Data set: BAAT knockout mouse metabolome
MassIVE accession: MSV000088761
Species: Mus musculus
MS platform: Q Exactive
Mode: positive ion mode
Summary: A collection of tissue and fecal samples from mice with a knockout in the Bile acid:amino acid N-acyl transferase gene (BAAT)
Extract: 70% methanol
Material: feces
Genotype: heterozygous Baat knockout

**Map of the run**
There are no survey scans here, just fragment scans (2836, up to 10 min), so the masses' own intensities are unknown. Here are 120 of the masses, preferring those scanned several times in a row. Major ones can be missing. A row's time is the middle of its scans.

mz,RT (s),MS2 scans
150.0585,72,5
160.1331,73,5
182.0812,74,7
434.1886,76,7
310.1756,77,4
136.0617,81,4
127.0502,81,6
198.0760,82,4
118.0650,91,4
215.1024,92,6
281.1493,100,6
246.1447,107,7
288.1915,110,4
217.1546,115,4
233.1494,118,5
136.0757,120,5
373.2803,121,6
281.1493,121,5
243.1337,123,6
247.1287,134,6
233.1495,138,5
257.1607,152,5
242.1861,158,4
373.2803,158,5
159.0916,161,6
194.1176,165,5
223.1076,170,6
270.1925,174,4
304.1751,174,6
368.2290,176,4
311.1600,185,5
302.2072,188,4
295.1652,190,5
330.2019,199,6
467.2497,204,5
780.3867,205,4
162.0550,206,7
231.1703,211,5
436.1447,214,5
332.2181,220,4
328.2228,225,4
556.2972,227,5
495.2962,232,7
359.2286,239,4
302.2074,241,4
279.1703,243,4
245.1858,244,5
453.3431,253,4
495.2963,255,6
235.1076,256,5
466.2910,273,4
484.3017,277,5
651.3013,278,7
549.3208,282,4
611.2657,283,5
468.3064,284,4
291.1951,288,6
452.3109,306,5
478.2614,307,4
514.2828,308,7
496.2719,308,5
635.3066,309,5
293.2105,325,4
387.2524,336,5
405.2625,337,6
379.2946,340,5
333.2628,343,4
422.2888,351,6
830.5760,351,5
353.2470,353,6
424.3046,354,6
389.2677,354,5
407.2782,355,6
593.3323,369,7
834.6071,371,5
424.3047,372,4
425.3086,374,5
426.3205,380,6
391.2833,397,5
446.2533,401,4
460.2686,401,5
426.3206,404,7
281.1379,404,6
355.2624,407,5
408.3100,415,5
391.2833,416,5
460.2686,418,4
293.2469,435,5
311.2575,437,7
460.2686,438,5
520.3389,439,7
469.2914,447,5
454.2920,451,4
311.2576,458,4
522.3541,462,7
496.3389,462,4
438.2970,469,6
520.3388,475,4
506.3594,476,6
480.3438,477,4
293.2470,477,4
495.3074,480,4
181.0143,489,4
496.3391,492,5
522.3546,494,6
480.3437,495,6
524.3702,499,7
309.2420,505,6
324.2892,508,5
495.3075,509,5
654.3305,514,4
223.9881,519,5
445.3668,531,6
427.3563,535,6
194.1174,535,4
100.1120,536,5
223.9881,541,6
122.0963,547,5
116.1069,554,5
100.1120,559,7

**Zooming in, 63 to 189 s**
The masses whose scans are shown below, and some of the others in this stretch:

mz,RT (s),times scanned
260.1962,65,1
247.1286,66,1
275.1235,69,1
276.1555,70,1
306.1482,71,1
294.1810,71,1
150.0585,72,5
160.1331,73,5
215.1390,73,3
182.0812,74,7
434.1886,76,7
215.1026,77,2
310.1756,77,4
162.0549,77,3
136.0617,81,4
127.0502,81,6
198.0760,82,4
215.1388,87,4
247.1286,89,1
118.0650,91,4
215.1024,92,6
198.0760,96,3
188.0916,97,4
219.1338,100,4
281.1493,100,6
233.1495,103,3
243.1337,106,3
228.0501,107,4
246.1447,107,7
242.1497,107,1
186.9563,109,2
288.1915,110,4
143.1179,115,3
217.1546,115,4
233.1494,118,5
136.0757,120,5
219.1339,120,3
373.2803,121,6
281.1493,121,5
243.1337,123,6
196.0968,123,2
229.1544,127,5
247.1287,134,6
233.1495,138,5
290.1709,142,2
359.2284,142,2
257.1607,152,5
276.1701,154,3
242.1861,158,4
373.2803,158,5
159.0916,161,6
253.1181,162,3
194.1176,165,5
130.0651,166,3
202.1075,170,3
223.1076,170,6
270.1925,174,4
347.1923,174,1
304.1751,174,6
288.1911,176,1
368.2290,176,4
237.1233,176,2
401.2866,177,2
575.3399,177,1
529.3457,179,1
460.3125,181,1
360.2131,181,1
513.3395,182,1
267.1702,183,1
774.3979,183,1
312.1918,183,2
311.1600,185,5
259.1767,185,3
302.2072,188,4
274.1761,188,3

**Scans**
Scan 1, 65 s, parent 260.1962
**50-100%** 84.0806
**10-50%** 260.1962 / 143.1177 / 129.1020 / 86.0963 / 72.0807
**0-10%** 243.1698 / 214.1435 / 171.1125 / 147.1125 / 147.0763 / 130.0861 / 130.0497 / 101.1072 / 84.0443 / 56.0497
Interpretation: Level 2: Lysyl-Isoleucine | C12H25N3O3 | [M+H]+ | CCC(C)C(NC(=O)C(N)CCCCN)C(=O)O No standard was run, so an isomer is possible. Class: Organic acids and derivatives > Carboxylic acids and derivatives.
Peak assignments:
- 260.1962: C12H26N3O3+ precursor
- 243.1698: C12H23N2O3+ (NH3 lost)
- 171.1125: C8H15N2O2+ (C4H11NO lost)
- 147.1125: C6H15N2O2+
- 147.0763: C5H11N2O3+
- 143.1177: C7H15N2O+
- 130.0861: C6H12NO2+
- 130.0497: C5H8NO3+
- 129.1020: C6H13N2O+
- 101.1072: C5H13N2+
- 86.0963: C5H12N+
- 84.0806: C5H10N+
- 84.0443: C4H6NO+
- 72.0807: C4H10N+
- 56.0497: C3H6N+

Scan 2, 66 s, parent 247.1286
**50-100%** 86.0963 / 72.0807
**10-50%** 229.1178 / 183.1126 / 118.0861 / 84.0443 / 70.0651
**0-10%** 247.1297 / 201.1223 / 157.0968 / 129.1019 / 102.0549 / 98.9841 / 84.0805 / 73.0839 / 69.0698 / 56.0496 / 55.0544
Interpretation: Composition C10H19N2O5+; not identified further. Likely class: Carboxylic acids and derivatives.
Peak assignments:
- 247.1297: C10H19N2O5+ precursor
- 229.1178: C10H17N2O4+ (H2O lost)
- 201.1223: C9H17N2O3+ (CH2O2 lost)
- 183.1126: C9H15N2O2+ (CH2O2 + H2O lost)
- 129.1019: C6H13N2O+
- 118.0861: C5H12NO2+
- 102.0549: C4H8NO2+
- 86.0963: C5H12N+
- 84.0805: C5H10N+
- 84.0443: C4H6NO+
- 72.0807: C4H10N+
- 70.0651: C4H8N+
- 69.0698: C5H9+
- 56.0496: C3H6N+

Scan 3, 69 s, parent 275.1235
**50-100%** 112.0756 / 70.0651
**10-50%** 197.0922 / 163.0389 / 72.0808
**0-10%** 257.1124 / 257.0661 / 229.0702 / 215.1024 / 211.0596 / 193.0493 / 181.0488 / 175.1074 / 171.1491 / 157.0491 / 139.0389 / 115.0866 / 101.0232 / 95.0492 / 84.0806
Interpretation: Ion C11H19N2O6+, likely [M+H]+ of C11H18N2O6; structure open. Likely class: Carboxylic acids and derivatives.
Structure candidates for C11H18N2O6 [M+H]+, most likely first:
- CC(=O)NCCCC(NC(=O)CCC(=O)O)C(=O)O (in silico) 0.11
- CC(=O)NC(CCCNC(=O)CCC(=O)O)C(=O)O (in silico) 0.06
- none of these 0.83
Peak assignments:
- 257.1124: C11H17N2O5+ (H2O lost)
- 229.0702: C10H13O6+ (CH6N2 lost)
- 215.1024: C9H15N2O4+ (C2H4O2 lost)
- 211.0596: C10H11O5+
- 197.0922: C9H13N2O3+ (C2H6O3 lost)
- 193.0493: C10H9O4+
- 181.0488: C9H9O4+
- 175.1074: C7H15N2O3+
- 163.0389: C9H7O3+
- 157.0491: C7H9O4+
- 139.0389: C7H7O3+
- 115.0866: C5H11N2O+
- 112.0756: C6H10NO+
- 101.0232: C4H5O3+
- 84.0806: C5H10N+
- 72.0808: C4H10N+
- 70.0651: C4H8N+

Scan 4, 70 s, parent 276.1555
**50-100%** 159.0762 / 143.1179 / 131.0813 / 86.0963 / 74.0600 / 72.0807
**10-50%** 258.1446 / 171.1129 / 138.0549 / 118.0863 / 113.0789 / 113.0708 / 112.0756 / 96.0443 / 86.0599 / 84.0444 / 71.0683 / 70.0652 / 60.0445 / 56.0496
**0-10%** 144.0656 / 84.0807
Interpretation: Ion C11H22N3O5+, likely [M+H]+ of C11H21N3O5; structure open.
Structure candidates for C11H21N3O5 [M+H]+, most likely first:
- Gly-Thr-Val, CC(C)C(NC(=O)C(NC(=O)CN)C(C)O)C(=O)O 0.29
- Ser-Ala-Val, CC(NC(=O)C(N)CO)C(=O)NC(C(=O)O)C(C)C 0.13
- Ala-Ser-Val, CC(N)C(=O)NC(CO)C(=O)NC(C(=O)O)C(C)C 0.03
- none of these 0.55
Peak assignments:
- 258.1446: C11H20N3O4+ (H2O lost)
- 171.1129: C8H15N2O2+
- 159.0762: C6H11N2O3+
- 144.0656: C6H10NO3+
- 143.1179: C7H15N2O+
- 138.0549: C7H8NO2+
- 131.0813: C5H11N2O2+
- 118.0863: C5H12NO2+
- 113.0708: C5H9N2O+
- 112.0756: C6H10NO+
- 96.0443: C5H6NO+
- 86.0963: C5H12N+
- 86.0599: C4H8NO+
- 84.0807: C5H10N+
- 84.0444: C4H6NO+
- 74.0600: C3H8NO+
- 72.0807: C4H10N+
- 70.0652: C4H8N+
- 60.0445: C2H6NO+
- 56.0496: C3H6N+

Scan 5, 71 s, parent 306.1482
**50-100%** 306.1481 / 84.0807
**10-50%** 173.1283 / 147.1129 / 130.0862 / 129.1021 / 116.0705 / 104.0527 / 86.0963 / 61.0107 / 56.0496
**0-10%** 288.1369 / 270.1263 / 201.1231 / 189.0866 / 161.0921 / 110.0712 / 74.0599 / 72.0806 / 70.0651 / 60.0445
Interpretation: Ion C12H24N3O4S+, likely [M+H]+ of C12H23N3O4S; structure open. Likely class: Carboxylic acids and derivatives.
Structure candidates for C12H23N3O4S [M+H]+, most likely first:
- CSCCC(NC=O)C(=O)NC(CCCCN)C(=O)O (in silico) 0.20
- none of these 0.80
Peak assignments:
- 306.1481: C12H24N3O4S+ precursor
- 288.1369: C12H22N3O3S+ (H2O lost)
- 270.1263: C12H20N3O2S+ (2 H2O lost)
- 201.1231: C9H17N2O3+
- 189.0866: C7H13N2O4+
- 173.1283: C8H17N2O2+
- 147.1129: C6H15N2O2+
- 130.0862: C6H12NO2+
- 129.1021: C6H13N2O+
- 116.0705: C5H10NO2+
- 104.0527: C4H10NS+
- 86.0963: C5H12N+
- 84.0807: C5H10N+
- 74.0599: C3H8NO+
- 72.0806: C4H10N+
- 70.0651: C4H8N+
- 61.0107: C2H5S+
- 60.0445: C2H6NO+
- 56.0496: C3H6N+

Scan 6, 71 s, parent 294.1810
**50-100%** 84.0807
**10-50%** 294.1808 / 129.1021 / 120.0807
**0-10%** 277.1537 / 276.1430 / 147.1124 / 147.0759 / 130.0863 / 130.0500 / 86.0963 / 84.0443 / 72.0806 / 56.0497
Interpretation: Ion C15H24N3O3+, likely [M+H]+ of C15H23N3O3; structure open. Likely class: Carboxylic acids and derivatives.
Structure candidates for C15H23N3O3 [M+H]+, most likely first:
- Lysylphenylalanine, NCCCCC(N)C(=O)NC(Cc1ccccc1)C(=O)O 0.47
- phenylalanyllysine, NCCCCC(NC(=O)C(N)Cc1ccccc1)C(=O)O 0.11
- none of these 0.42
Peak assignments:
- 294.1808: C15H24N3O3+ precursor
- 277.1537: C15H21N2O3+ (NH3 lost)
- 147.1124: C6H15N2O2+
- 147.0759: C5H11N2O3+
- 130.0500: C5H8NO3+
- 129.1021: C6H13N2O+
- 120.0807: C8H10N+
- 84.0807: C5H10N+
- 84.0443: C4H6NO+

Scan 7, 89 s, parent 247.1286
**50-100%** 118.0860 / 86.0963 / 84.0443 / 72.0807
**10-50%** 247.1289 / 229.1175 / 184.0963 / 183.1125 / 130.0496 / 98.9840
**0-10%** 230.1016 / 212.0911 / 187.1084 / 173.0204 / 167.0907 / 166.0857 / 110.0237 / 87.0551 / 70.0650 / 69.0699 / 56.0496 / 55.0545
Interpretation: Ion C10H19N2O5+, likely [M+H]+ of C10H18N2O5; structure open. Likely class: Carboxylic acids and derivatives.
Structure candidates for C10H18N2O5 [M+H]+, most likely first:
- gamma-glutamylvaline, CC(C)C(NC(=O)CCC(N)C(=O)O)C(=O)O 0.25
- H-glu-val-oh, CC(C)C(NC(=O)C(N)CCC(=O)O)C(=O)O 0.07
- Asp-Ile, CCC(C)C(NC(=O)C(N)CC(=O)O)C(=O)O 0.05
- 2-amino-5-[[(1S)-1-carboxybutyl]amino]-5-oxopentanoic acid, CCCC(NC(=O)CCC(N)C(=O)O)C(=O)O 0.04
- none of these 0.59
Peak assignments:
- 247.1289: C10H19N2O5+ precursor
- 230.1016: C10H16NO5+ (NH3 lost)
- 229.1175: C10H17N2O4+ (H2O lost)
- 212.0911: C10H14NO4+ (H2O + NH3 lost)
- 187.1084: C8H15N2O3+ (C2H4O2 lost)
- 184.0963: C9H14NO3+ (CH5NO2 lost)
- 183.1125: C9H15N2O2+ (CH2O2 + H2O lost)
- 167.0907: C6H15O5+ (C4H4N2 lost)
- 166.0857: C9H12NO2+
- 130.0496: C5H8NO3+
- 118.0860: C5H12NO2+
- 110.0237: C5H4NO2+
- 87.0551: C3H7N2O+
- 86.0963: C5H12N+
- 84.0443: C4H6NO+
- 72.0807: C4H10N+
- 70.0650: C4H8N+
- 69.0699: C5H9+
- 56.0496: C3H6N+
- 55.0545: C4H7+

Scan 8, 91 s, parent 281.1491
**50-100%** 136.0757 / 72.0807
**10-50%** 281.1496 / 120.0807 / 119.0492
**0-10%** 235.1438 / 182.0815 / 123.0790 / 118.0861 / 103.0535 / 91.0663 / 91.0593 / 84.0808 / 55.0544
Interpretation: Ion C14H21N2O4+, likely [M+H]+ of C14H20N2O4; structure open. Likely class: Carboxylic acids and derivatives.
Structure candidates for C14H20N2O4 [M+H]+, most likely first:
- Val-Tyr, CC(C)C(N)C(=O)NC(Cc1ccc(O)cc1)C(=O)O 0.17
- Tyrosyl-Valine, CC(C)C(NC(=O)C(N)Cc1ccc(O)cc1)C(=O)O 0.04
- none of these 0.79
Peak assignments:
- 281.1496: C14H21N2O4+ precursor
- 235.1438: C13H19N2O2+ (CH2O2 lost)
- 182.0815: C9H12NO3+ (C5H9NO lost)
- 136.0757: C8H10NO+
- 120.0807: C8H10N+
- 119.0492: C8H7O+
- 72.0807: C4H10N+
- 55.0544: C4H7+

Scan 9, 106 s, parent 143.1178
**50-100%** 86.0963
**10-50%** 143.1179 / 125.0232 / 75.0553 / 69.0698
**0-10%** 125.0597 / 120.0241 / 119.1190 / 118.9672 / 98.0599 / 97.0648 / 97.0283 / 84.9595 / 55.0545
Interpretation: Ion C7H15N2O+, likely [M+H]+ of C7H14N2O; structure open. Likely class: Carboxylic acids and derivatives.
Peak assignments:
- 143.1179: C7H15N2O+ precursor
- 98.0599: C5H8NO+ (C2H7N lost)
- 97.0648: C6H9O+ (CH6N2 lost)
- 86.0963: C5H12N+ (C2H3NO lost)
- 75.0553: C2H7N2O+ (C5H8 lost)
- 69.0698: C5H9+ (C2H6N2O lost)
- 55.0545: C4H7+ (C3H8N2O lost)

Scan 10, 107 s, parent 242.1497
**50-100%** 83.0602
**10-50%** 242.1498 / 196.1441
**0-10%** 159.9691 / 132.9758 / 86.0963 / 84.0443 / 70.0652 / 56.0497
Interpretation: Composition C11H20N3O3+; not identified further. Likely class: Carboxylic acids and derivatives.
Peak assignments:
- 242.1498: C11H20N3O3+ precursor
- 196.1441: C10H18N3O+ (CH2O2 lost)
- 86.0963: C5H12N+
- 83.0602: C4H7N2+
- 56.0497: C3H6N+

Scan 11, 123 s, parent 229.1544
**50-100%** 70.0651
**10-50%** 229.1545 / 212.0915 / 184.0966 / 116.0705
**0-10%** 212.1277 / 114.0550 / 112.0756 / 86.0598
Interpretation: Ion C11H21N2O3+, likely [M+H]+ of C11H20N2O3; structure open. Likely class: Carboxylic acids and derivatives.
Structure candidates for C11H20N2O3 [M+H]+, most likely first:
- 1-(6-aminohexanoyl)pyrrolidine-2-carboxylic acid, NCCCCCC(=O)N1CCCC1C(=O)O (in silico) 0.10
- none of these 0.90
Peak assignments:
- 229.1545: C11H21N2O3+ precursor
- 184.0966: C9H14NO3+ (C2H7N lost)
- 116.0705: C5H10NO2+
- 114.0550: C5H8NO2+
- 112.0756: C6H10NO+
- 86.0598: C4H8NO+
- 70.0651: C4H8N+

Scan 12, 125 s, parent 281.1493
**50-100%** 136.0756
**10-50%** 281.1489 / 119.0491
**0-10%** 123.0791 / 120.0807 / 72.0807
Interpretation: C14H20N2O4, seen as [M+H]+. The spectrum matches Tyrosyl-Valine, CC(C)C(NC(=O)C(N)Cc1ccc(O)cc1)C(=O)O (MSI level 2). A positional isomer or stereoisomer could give the same spectrum. Compound class: Carboxylic acids and derivatives.
Peak assignments:
- 281.1489: C14H21N2O4+ precursor
- 136.0756: C8H10NO+ tyrosine immonium
- 119.0491: C8H7O+
- 72.0807: C4H10N+ valine immonium

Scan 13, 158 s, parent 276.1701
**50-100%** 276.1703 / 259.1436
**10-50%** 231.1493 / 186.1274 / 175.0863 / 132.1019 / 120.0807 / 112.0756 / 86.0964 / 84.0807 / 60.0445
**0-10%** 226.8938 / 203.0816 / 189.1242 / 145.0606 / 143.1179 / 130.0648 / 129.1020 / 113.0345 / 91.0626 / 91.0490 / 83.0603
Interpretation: Ion C15H22N3O2+, likely [M+H]+ of C15H21N3O2; structure open. Likely class: Carboxylic acids and derivatives.
Structure candidates for C15H21N3O2 [M+H]+, most likely first:
- 3-(4-aminobutyl)-6-benzylpiperazine-2,5-dione, NCCCCC1NC(=O)C(Cc2ccccc2)NC1=O 0.37
- none of these 0.63
Peak assignments:
- 276.1703: C15H22N3O2+ precursor
- 259.1436: C15H19N2O2+ (NH3 lost)
- 231.1493: C14H19N2O+ (CH3NO lost)
- 203.0816: C11H11N2O2+ (C4H11N lost)
- 186.1274: C13H16N+ (C2H6N2O2 lost)
- 175.0863: C10H11N2O+
- 143.1179: C7H15N2O+
- 132.1019: C6H14NO2+
- 130.0648: C9H8N+
- 129.1020: C6H13N2O+
- 120.0807: C8H10N+
- 113.0345: C4H5N2O2+
- 112.0756: C6H10NO+
- 86.0964: C5H12N+
- 84.0807: C5H10N+
- 60.0445: C2H6NO+

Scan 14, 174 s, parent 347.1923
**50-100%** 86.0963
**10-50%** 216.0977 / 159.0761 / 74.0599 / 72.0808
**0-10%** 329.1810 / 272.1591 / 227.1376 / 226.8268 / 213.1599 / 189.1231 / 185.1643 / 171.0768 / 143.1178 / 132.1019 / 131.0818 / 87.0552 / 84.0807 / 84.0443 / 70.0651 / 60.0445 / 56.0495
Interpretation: Ion C14H27N4O6+, likely [M+H]+ of C14H26N4O6; structure open.
Peak assignments:
- 329.1810: C14H25N4O5+ (H2O lost)
- 272.1591: C12H22N3O4+ (C2H5NO2 lost)
- 216.0977: C8H14N3O4+
- 213.1599: C11H21N2O2+
- 189.1231: C8H17N2O3+
- 185.1643: C10H21N2O+
- 171.0768: C7H11N2O3+
- 159.0761: C6H11N2O3+
- 143.1178: C7H15N2O+
- 132.1019: C6H14NO2+
- 131.0818: C5H11N2O2+
- 86.0963: C5H12N+
- 84.0807: C5H10N+
- 84.0443: C4H6NO+
- 74.0599: C3H8NO+
- 72.0808: C4H10N+
- 70.0651: C4H8N+
- 56.0495: C3H6N+

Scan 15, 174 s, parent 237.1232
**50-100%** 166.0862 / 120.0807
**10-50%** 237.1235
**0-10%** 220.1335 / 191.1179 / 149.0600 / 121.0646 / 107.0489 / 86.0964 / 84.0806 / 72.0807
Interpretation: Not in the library, but it fragments like Glycyl-L-phenylalanine (NCC(=O)NC(Cc1ccccc1)C(=O)O) offset by +14.0157 = +CH2. Ion C12H17N2O3+, neutral C12H16N2O3. Suggests one more CH2 (methylated form or homolog). The link is tentative.
Peak assignments:
- 237.1235: C12H17N2O3+ precursor
- 191.1179: C11H15N2O+ (CH2O2 lost)
- 166.0862: C9H12NO2+ (C3H5NO lost)
- 149.0600: C9H9O2+ (C3H8N2O lost)
- 121.0646: C8H9O+
- 120.0807: C8H10N+
- 107.0489: C7H7O+
- 86.0964: C5H12N+
- 84.0806: C5H10N+
- 72.0807: C4H10N+

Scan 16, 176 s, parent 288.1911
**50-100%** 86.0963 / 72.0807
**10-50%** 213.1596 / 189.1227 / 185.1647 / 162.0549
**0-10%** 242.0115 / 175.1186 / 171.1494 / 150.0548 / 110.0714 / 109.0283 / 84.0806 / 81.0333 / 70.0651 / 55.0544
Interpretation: Tentatively Ile-Val-Gly, CCC(C)C(N)C(=O)NC(C(=O)NCC(=O)O)C(C)C or a related isomer (C13H25N3O4, [M+H]+). Likely class: Polypeptides.
Structure candidates for C13H25N3O4 [M+H]+, most likely first:
- Ile-Val-Gly, CCC(C)C(N)C(=O)NC(C(=O)NCC(=O)O)C(C)C 0.43
- Val-Ile-Gly, CCC(C)C(NC(=O)C(N)C(C)C)C(=O)NCC(=O)O 0.04
- none of these 0.53
Peak assignments:
- 213.1596: C11H21N2O2+ (C2H5NO2 lost)
- 189.1227: C8H17N2O3+ (C5H9NO lost)
- 185.1647: C10H21N2O+
- 171.1494: C9H19N2O+
- 150.0548: C8H8NO2+
- 110.0714: C5H8N3+
- 86.0963: C5H12N+
- 84.0806: C5H10N+
- 72.0807: C4H10N+
- 70.0651: C4H8N+
- 55.0544: C4H7+

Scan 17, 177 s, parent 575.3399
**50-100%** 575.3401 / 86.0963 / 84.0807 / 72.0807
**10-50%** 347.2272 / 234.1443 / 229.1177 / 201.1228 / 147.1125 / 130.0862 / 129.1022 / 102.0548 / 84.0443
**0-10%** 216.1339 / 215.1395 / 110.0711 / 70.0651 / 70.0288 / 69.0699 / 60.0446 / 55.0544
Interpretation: Ion C25H47N6O9+, likely [M+H]+ of C25H46N6O9; structure open. Likely class: Carboxylic acids and derivatives.
Structure candidates for C25H46N6O9 [M+H]+, most likely first:
- CCC(C)C(NC(=O)C(CCC(=O)O)NC(=O)C(N)C(C)C)C(=O)NC(CO)C(=O)NC(CCCCN)C(=O)O (in silico) 0.13
- none of these 0.87
Peak assignments:
- 575.3401: C25H47N6O9+ precursor
- 347.2272: C15H31N4O5+
- 234.1443: C9H20N3O4+
- 229.1177: C10H17N2O4+
- 216.1339: C9H18N3O3+
- 215.1395: C10H19N2O3+
- 201.1228: C9H17N2O3+
- 147.1125: C6H15N2O2+
- 130.0862: C6H12NO2+
- 129.1022: C6H13N2O+
- 110.0711: C5H8N3+
- 102.0548: C4H8NO2+
- 86.0963: C5H12N+
- 84.0807: C5H10N+
- 84.0443: C4H6NO+
- 72.0807: C4H10N+
- 70.0651: C4H8N+
- 70.0288: C3H4NO+
- 69.0699: C5H9+
- 60.0446: C2H6NO+
- 55.0544: C4H7+

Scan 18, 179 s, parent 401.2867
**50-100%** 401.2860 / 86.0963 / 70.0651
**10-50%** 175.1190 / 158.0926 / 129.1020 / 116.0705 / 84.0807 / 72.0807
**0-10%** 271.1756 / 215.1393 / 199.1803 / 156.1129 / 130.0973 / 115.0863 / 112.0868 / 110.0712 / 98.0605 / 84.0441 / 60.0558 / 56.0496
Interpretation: Tentative: leucylisoleucylarginine (C18H36N6O4, [M+H]+), CCC(C)C(NC(=O)C(N)CC(C)C)C(=O)NC(CCCN=C(N)N)C(=O)O, or a close isomer. The isomer leucylleucylarginine (CC(C)CC(N)C(=O)NC(CC(C)C)C(=O)NC(CCCN=C(N)N)C(=O)O) fits about as well. Class: Polypeptides.
Peak assignments:
- 401.2860: C18H37N6O4+ precursor
- 271.1756: C12H23N4O3+
- 199.1803: C11H23N2O+
- 175.1190: C6H15N4O2+
- 158.0926: C6H12N3O2+
- 156.1129: C7H14N3O+
- 130.0973: C5H12N3O+
- 129.1020: C6H13N2O+
- 116.0705: C5H10NO2+
- 115.0863: C5H11N2O+
- 112.0868: C5H10N3+
- 110.0712: C5H8N3+
- 86.0963: C5H12N+
- 84.0807: C5H10N+
- 84.0441: C4H6NO+
- 72.0807: C4H10N+
- 70.0651: C4H8N+

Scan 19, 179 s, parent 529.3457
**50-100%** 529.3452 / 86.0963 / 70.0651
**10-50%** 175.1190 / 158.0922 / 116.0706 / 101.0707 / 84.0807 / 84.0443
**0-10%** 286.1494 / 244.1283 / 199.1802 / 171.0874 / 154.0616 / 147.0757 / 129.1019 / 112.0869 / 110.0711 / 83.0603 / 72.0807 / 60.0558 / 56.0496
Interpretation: Composition C23H45N8O6+; not identified further. Likely class: Polypeptides.
Peak assignments:
- 529.3452: C23H45N8O6+ precursor
- 244.1283: C10H18N3O4+
- 199.1802: C11H23N2O+
- 175.1190: C6H15N4O2+
- 171.0874: C6H11N4O2+
- 158.0922: C6H12N3O2+
- 154.0616: C6H8N3O2+
- 147.0757: C5H11N2O3+
- 129.1019: C6H13N2O+
- 116.0706: C5H10NO2+
- 112.0869: C5H10N3+
- 110.0711: C5H8N3+
- 101.0707: C4H9N2O+
- 86.0963: C5H12N+
- 84.0807: C5H10N+
- 84.0443: C4H6NO+
- 83.0603: C4H7N2+
- 72.0807: C4H10N+
- 70.0651: C4H8N+
- 56.0496: C3H6N+

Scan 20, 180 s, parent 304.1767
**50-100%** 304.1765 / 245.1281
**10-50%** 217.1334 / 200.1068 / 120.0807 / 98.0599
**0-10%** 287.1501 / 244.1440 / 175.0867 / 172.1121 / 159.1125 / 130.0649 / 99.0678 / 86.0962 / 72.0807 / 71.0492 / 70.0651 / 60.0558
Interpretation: Likely N=C(N)NCCCC1NC(=O)C(Cc2ccccc2)NC1=O or a close isomer (C15H21N5O2, [M+H]+). Likely class: Carboxylic acids and derivatives.
Peak assignments:
- 304.1765: C15H22N5O2+ precursor
- 287.1501: C15H19N4O2+ (NH3 lost)
- 245.1281: C14H17N2O2+ (CH5N3 lost)
- 244.1440: C14H18N3O+ (CH4N2O lost)
- 217.1334: C13H17N2O+ (C2H5N3O lost)
- 200.1068: C13H14NO+
- 175.0867: C10H11N2O+
- 172.1121: C12H14N+
- 130.0649: C9H8N+
- 120.0807: C8H10N+
- 98.0599: C5H8NO+
- 86.0962: C5H12N+
- 72.0807: C4H10N+
- 70.0651: C4H8N+

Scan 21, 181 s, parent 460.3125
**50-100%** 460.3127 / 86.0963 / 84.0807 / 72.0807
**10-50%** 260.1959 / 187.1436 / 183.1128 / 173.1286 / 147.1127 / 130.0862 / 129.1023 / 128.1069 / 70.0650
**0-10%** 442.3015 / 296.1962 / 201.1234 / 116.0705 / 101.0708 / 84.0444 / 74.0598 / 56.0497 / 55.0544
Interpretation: Ion C21H42N5O6+, likely [M+H]+ of C21H41N5O6; structure open. Likely class: Polypeptides.
Peak assignments:
- 460.3127: C21H42N5O6+ precursor
- 442.3015: C21H40N5O5+ (H2O lost)
- 296.1962: C15H26N3O3+
- 260.1959: C12H26N3O3+
- 201.1234: C9H17N2O3+
- 187.1436: C9H19N2O2+
- 183.1128: C9H15N2O2+
- 173.1286: C8H17N2O2+
- 147.1127: C6H15N2O2+
- 130.0862: C6H12NO2+
- 129.1023: C6H13N2O+
- 128.1069: C7H14NO+
- 116.0705: C5H10NO2+
- 101.0708: C4H9N2O+
- 86.0963: C5H12N+
- 84.0807: C5H10N+
- 84.0444: C4H6NO+
- 74.0598: C3H8NO+
- 72.0807: C4H10N+
- 70.0650: C4H8N+
- 56.0497: C3H6N+
- 55.0544: C4H7+

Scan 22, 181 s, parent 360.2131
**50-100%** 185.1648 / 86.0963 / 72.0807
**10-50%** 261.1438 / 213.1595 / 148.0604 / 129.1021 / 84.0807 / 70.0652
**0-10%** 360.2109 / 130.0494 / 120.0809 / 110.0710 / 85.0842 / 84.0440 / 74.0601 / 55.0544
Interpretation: Ion C16H30N3O6+, likely [M+H]+ of C16H29N3O6; structure open. Likely class: Polypeptides.
Structure candidates for C16H29N3O6 [M+H]+, most likely first:
- Ile-Val-Glu, CCC(C)C(N)C(=O)NC(C(=O)NC(CCC(=O)O)C(=O)O)C(C)C 0.48
- Leu-Val-Glu, CC(C)CC(N)C(=O)NC(C(=O)NC(CCC(=O)O)C(=O)O)C(C)C 0.06
- Val-Ile-Glu, CCC(C)C(NC(=O)C(N)C(C)C)C(=O)NC(CCC(=O)O)C(=O)O 0.04
- none of these 0.42
Peak assignments:
- 360.2109: C16H30N3O6+ precursor
- 261.1438: C11H21N2O5+ (C5H9NO lost)
- 213.1595: C11H21N2O2+
- 185.1648: C10H21N2O+
- 148.0604: C5H10NO4+
- 129.1021: C6H13N2O+
- 120.0809: C8H10N+
- 86.0963: C5H12N+
- 84.0807: C5H10N+
- 84.0440: C4H6NO+
- 74.0601: C3H8NO+
- 72.0807: C4H10N+
- 70.0652: C4H8N+
- 55.0544: C4H7+

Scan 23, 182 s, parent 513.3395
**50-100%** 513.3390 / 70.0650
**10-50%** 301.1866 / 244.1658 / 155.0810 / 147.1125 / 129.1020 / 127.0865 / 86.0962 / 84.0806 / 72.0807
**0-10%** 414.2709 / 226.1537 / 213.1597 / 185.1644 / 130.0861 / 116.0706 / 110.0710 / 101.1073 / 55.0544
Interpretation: Ion C24H45N6O6+, likely [M+H]+ of C24H44N6O6; structure open. Likely class: Polypeptides.
Peak assignments:
- 513.3390: C24H45N6O6+ precursor
- 414.2709: C19H36N5O5+ (C5H9NO lost)
- 301.1866: C13H25N4O4+
- 244.1658: C11H22N3O3+
- 226.1537: C9H18N6O+•
- 213.1597: C11H21N2O2+
- 185.1644: C10H21N2O+
- 155.0810: C7H11N2O2+
- 147.1125: C6H15N2O2+
- 130.0861: C6H12NO2+
- 129.1020: C6H13N2O+
- 127.0865: C6H11N2O+
- 116.0706: C5H10NO2+
- 110.0710: C5H8N3+
- 86.0962: C5H12N+
- 84.0806: C5H10N+
- 72.0807: C4H10N+
- 70.0650: C4H8N+
- 55.0544: C4H7+

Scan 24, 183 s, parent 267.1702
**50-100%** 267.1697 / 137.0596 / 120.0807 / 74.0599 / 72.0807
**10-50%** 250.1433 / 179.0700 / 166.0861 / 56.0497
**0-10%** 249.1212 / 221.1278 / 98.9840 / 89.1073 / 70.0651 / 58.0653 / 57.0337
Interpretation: Composition C14H23N2O3+; not identified further. Likely class: Phenols.
Peak assignments:
- 267.1697: C14H23N2O3+ precursor
- 250.1433: C14H20NO3+ (NH3 lost)
- 221.1278: C12H17N2O2+ (C2H6O lost)
- 179.0700: C10H11O3+ (C4H12N2 lost)
- 166.0861: C9H12NO2+
- 137.0596: C8H9O2+
- 120.0807: C8H10N+
- 89.1073: C4H13N2+
- 74.0599: C3H8NO+
- 72.0807: C4H10N+
- 70.0651: C4H8N+
- 56.0497: C3H6N+

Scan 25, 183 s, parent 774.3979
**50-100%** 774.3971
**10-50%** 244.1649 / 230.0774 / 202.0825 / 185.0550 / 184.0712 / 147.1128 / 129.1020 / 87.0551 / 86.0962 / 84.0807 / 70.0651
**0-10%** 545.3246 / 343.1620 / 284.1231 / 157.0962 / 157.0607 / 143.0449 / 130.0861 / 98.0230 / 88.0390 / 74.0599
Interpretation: Ion C32H56N9O13+, likely [M+H]+ of C32H55N9O13; structure open.
Peak assignments:
- 774.3971: C32H56N9O13+ precursor
- 284.1231: C12H18N3O5+
- 244.1649: C11H22N3O3+
- 185.0550: C7H9N2O4+
- 184.0712: C7H10N3O3+
- 157.0962: C7H13N2O2+
- 157.0607: C6H9N2O3+
- 147.1128: C6H15N2O2+
- 143.0449: C5H7N2O3+
- 130.0861: C6H12NO2+
- 129.1020: C6H13N2O+
- 98.0230: C4H4NO2+
- 88.0390: C3H6NO2+
- 87.0551: C3H7N2O+
- 86.0962: C5H12N+
- 84.0807: C5H10N+
- 74.0599: C3H8NO+
- 70.0651: C4H8N+

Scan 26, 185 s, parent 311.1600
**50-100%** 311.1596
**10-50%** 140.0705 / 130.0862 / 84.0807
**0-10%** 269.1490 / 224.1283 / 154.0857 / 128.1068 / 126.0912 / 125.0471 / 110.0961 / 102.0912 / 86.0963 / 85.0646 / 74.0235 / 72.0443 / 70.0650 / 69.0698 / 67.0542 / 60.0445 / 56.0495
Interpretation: Ion C15H23N2O5+, likely [M+H]+ of C15H22N2O5; structure open. Likely class: Carboxylic acids and derivatives.
Structure candidates for C15H22N2O5 [M+H]+, most likely first:
- COc1cn(CCCCC(NC(C)=O)C(=O)O)c(C)cc1=O (in silico) 0.07
- CCc1c(O)c(=O)ccn1CCCCC(NC(C)=O)C(=O)O (in silico) 0.03
- none of these 0.90
Peak assignments:
- 311.1596: C15H23N2O5+ precursor
- 269.1490: C13H21N2O4+ (C2H2O lost)
- 224.1283: C12H18NO3+ (C3H5NO2 lost)
- 154.0857: C8H12NO2+
- 140.0705: C7H10NO2+
- 130.0862: C6H12NO2+
- 128.1068: C7H14NO+
- 126.0912: C7H12NO+
- 125.0471: C6H7NO2+•
- 110.0961: C7H12N+
- 86.0963: C5H12N+
- 85.0646: C5H9O+
- 84.0807: C5H10N+
- 69.0698: C5H9+
- 67.0542: C5H7+
- 60.0445: C2H6NO+

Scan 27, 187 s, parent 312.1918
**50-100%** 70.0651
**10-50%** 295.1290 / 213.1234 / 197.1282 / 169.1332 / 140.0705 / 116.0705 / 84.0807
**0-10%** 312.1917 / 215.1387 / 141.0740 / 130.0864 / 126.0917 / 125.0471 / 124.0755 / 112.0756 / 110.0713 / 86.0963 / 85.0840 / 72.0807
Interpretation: Tentative: Val-pro-pro (C15H25N3O4, [M+H]+), CC(C)C(N)C(=O)N1CCCC1C(=O)N1CCCC1C(=O)O, or a close isomer. Compound class: Organic Polymers / Polypeptides.
Peak assignments:
- 312.1917: C15H26N3O4+ precursor
- 213.1234: C10H17N2O3+ (C5H9NO lost)
- 197.1282: C10H17N2O2+
- 169.1332: C9H17N2O+
- 116.0705: C5H10NO2+
- 72.0807: C4H10N+
- 70.0651: C4H8N+

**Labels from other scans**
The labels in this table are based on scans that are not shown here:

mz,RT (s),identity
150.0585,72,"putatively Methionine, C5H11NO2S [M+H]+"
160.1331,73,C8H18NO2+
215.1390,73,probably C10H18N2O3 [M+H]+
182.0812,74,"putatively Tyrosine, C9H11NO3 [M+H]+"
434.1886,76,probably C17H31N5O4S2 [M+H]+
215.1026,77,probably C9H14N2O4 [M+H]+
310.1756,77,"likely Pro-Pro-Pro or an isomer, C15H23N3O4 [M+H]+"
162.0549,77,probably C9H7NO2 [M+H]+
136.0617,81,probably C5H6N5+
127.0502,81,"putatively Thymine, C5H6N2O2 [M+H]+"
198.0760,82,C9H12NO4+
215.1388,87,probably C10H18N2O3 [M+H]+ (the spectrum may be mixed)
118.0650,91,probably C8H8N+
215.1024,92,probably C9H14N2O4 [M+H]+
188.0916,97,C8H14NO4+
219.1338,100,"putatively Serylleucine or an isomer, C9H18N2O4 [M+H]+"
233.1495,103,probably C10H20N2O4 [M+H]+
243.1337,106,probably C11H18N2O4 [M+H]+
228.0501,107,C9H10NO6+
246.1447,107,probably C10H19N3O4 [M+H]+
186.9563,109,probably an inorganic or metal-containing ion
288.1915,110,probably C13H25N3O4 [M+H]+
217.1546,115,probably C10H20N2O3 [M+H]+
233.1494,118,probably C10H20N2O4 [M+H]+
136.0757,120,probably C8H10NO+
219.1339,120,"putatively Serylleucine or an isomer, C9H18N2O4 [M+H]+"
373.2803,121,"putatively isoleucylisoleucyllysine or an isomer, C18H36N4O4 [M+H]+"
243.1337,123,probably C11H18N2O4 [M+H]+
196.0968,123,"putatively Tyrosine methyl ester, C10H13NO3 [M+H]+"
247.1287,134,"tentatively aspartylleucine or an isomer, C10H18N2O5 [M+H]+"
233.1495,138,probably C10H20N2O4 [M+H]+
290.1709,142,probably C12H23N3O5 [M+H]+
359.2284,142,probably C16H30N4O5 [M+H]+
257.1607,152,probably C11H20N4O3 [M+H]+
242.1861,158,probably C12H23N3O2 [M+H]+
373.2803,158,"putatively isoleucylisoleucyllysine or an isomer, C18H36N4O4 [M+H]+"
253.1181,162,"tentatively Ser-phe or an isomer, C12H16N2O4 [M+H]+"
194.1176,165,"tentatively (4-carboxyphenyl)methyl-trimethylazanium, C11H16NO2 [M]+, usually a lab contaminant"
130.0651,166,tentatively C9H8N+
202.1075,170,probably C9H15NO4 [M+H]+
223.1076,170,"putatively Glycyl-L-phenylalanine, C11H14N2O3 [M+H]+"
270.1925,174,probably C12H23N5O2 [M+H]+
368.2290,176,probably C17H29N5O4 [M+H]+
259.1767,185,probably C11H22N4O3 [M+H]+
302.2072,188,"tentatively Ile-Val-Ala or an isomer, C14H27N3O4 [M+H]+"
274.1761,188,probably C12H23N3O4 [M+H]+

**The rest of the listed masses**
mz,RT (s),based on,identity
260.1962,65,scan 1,"putatively Lysyl-Isoleucine or an isomer, C12H25N3O3 [M+H]+"
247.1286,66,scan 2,C10H19N2O5+
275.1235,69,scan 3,probably C11H18N2O6 [M+H]+
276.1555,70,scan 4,probably C11H21N3O5 [M+H]+
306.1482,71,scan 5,probably C12H23N3O4S [M+H]+
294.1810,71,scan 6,probably C15H23N3O3 [M+H]+
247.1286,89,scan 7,probably C10H18N2O5 [M+H]+
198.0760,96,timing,probably [M+H-NH3]+ of the molecule that gives 215.1024 (C9H14N2O4)
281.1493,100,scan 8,probably C14H20N2O4 [M+H]+
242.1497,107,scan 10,C11H20N3O3+
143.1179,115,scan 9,probably C7H14N2O [M+H]+
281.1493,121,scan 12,"putatively Tyrosyl-Valine, C14H20N2O4 [M+H]+"
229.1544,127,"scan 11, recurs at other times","probably C11H20N2O3 [M+H]+ (perhaps background, or a peak's tail)"
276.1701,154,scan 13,probably C15H21N3O2 [M+H]+
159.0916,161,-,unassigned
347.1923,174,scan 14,probably C14H26N4O6 [M+H]+
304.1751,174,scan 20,"likely N=C(N)NCCCC1NC(=O)C(Cc2ccccc2)NC1=O or an isomer, C15H21N5O2 [M+H]+"
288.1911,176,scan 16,"tentatively Ile-Val-Gly or an isomer, C13H25N3O4 [M+H]+"
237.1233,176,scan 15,C12H17N2O3+
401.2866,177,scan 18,"tentatively leucylisoleucylarginine or an isomer, C18H36N6O4 [M+H]+"
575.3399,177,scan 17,probably C25H46N6O9 [M+H]+
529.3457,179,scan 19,C23H45N8O6+
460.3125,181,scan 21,probably C21H41N5O6 [M+H]+
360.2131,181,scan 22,probably C16H29N3O6 [M+H]+
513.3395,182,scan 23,probably C24H44N6O6 [M+H]+
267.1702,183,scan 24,C14H23N2O3+
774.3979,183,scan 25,probably C32H55N9O13 [M+H]+
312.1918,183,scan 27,"tentatively Val-pro-pro or an isomer, C15H25N3O4 [M+H]+"
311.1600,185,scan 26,probably C15H22N2O5 [M+H]+

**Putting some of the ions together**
- At 92 s, 2 masses probably come from one molecule, C9H14N2O4: 215.1024 [M+H]+ and 198.0760 [M+H-NH3]+.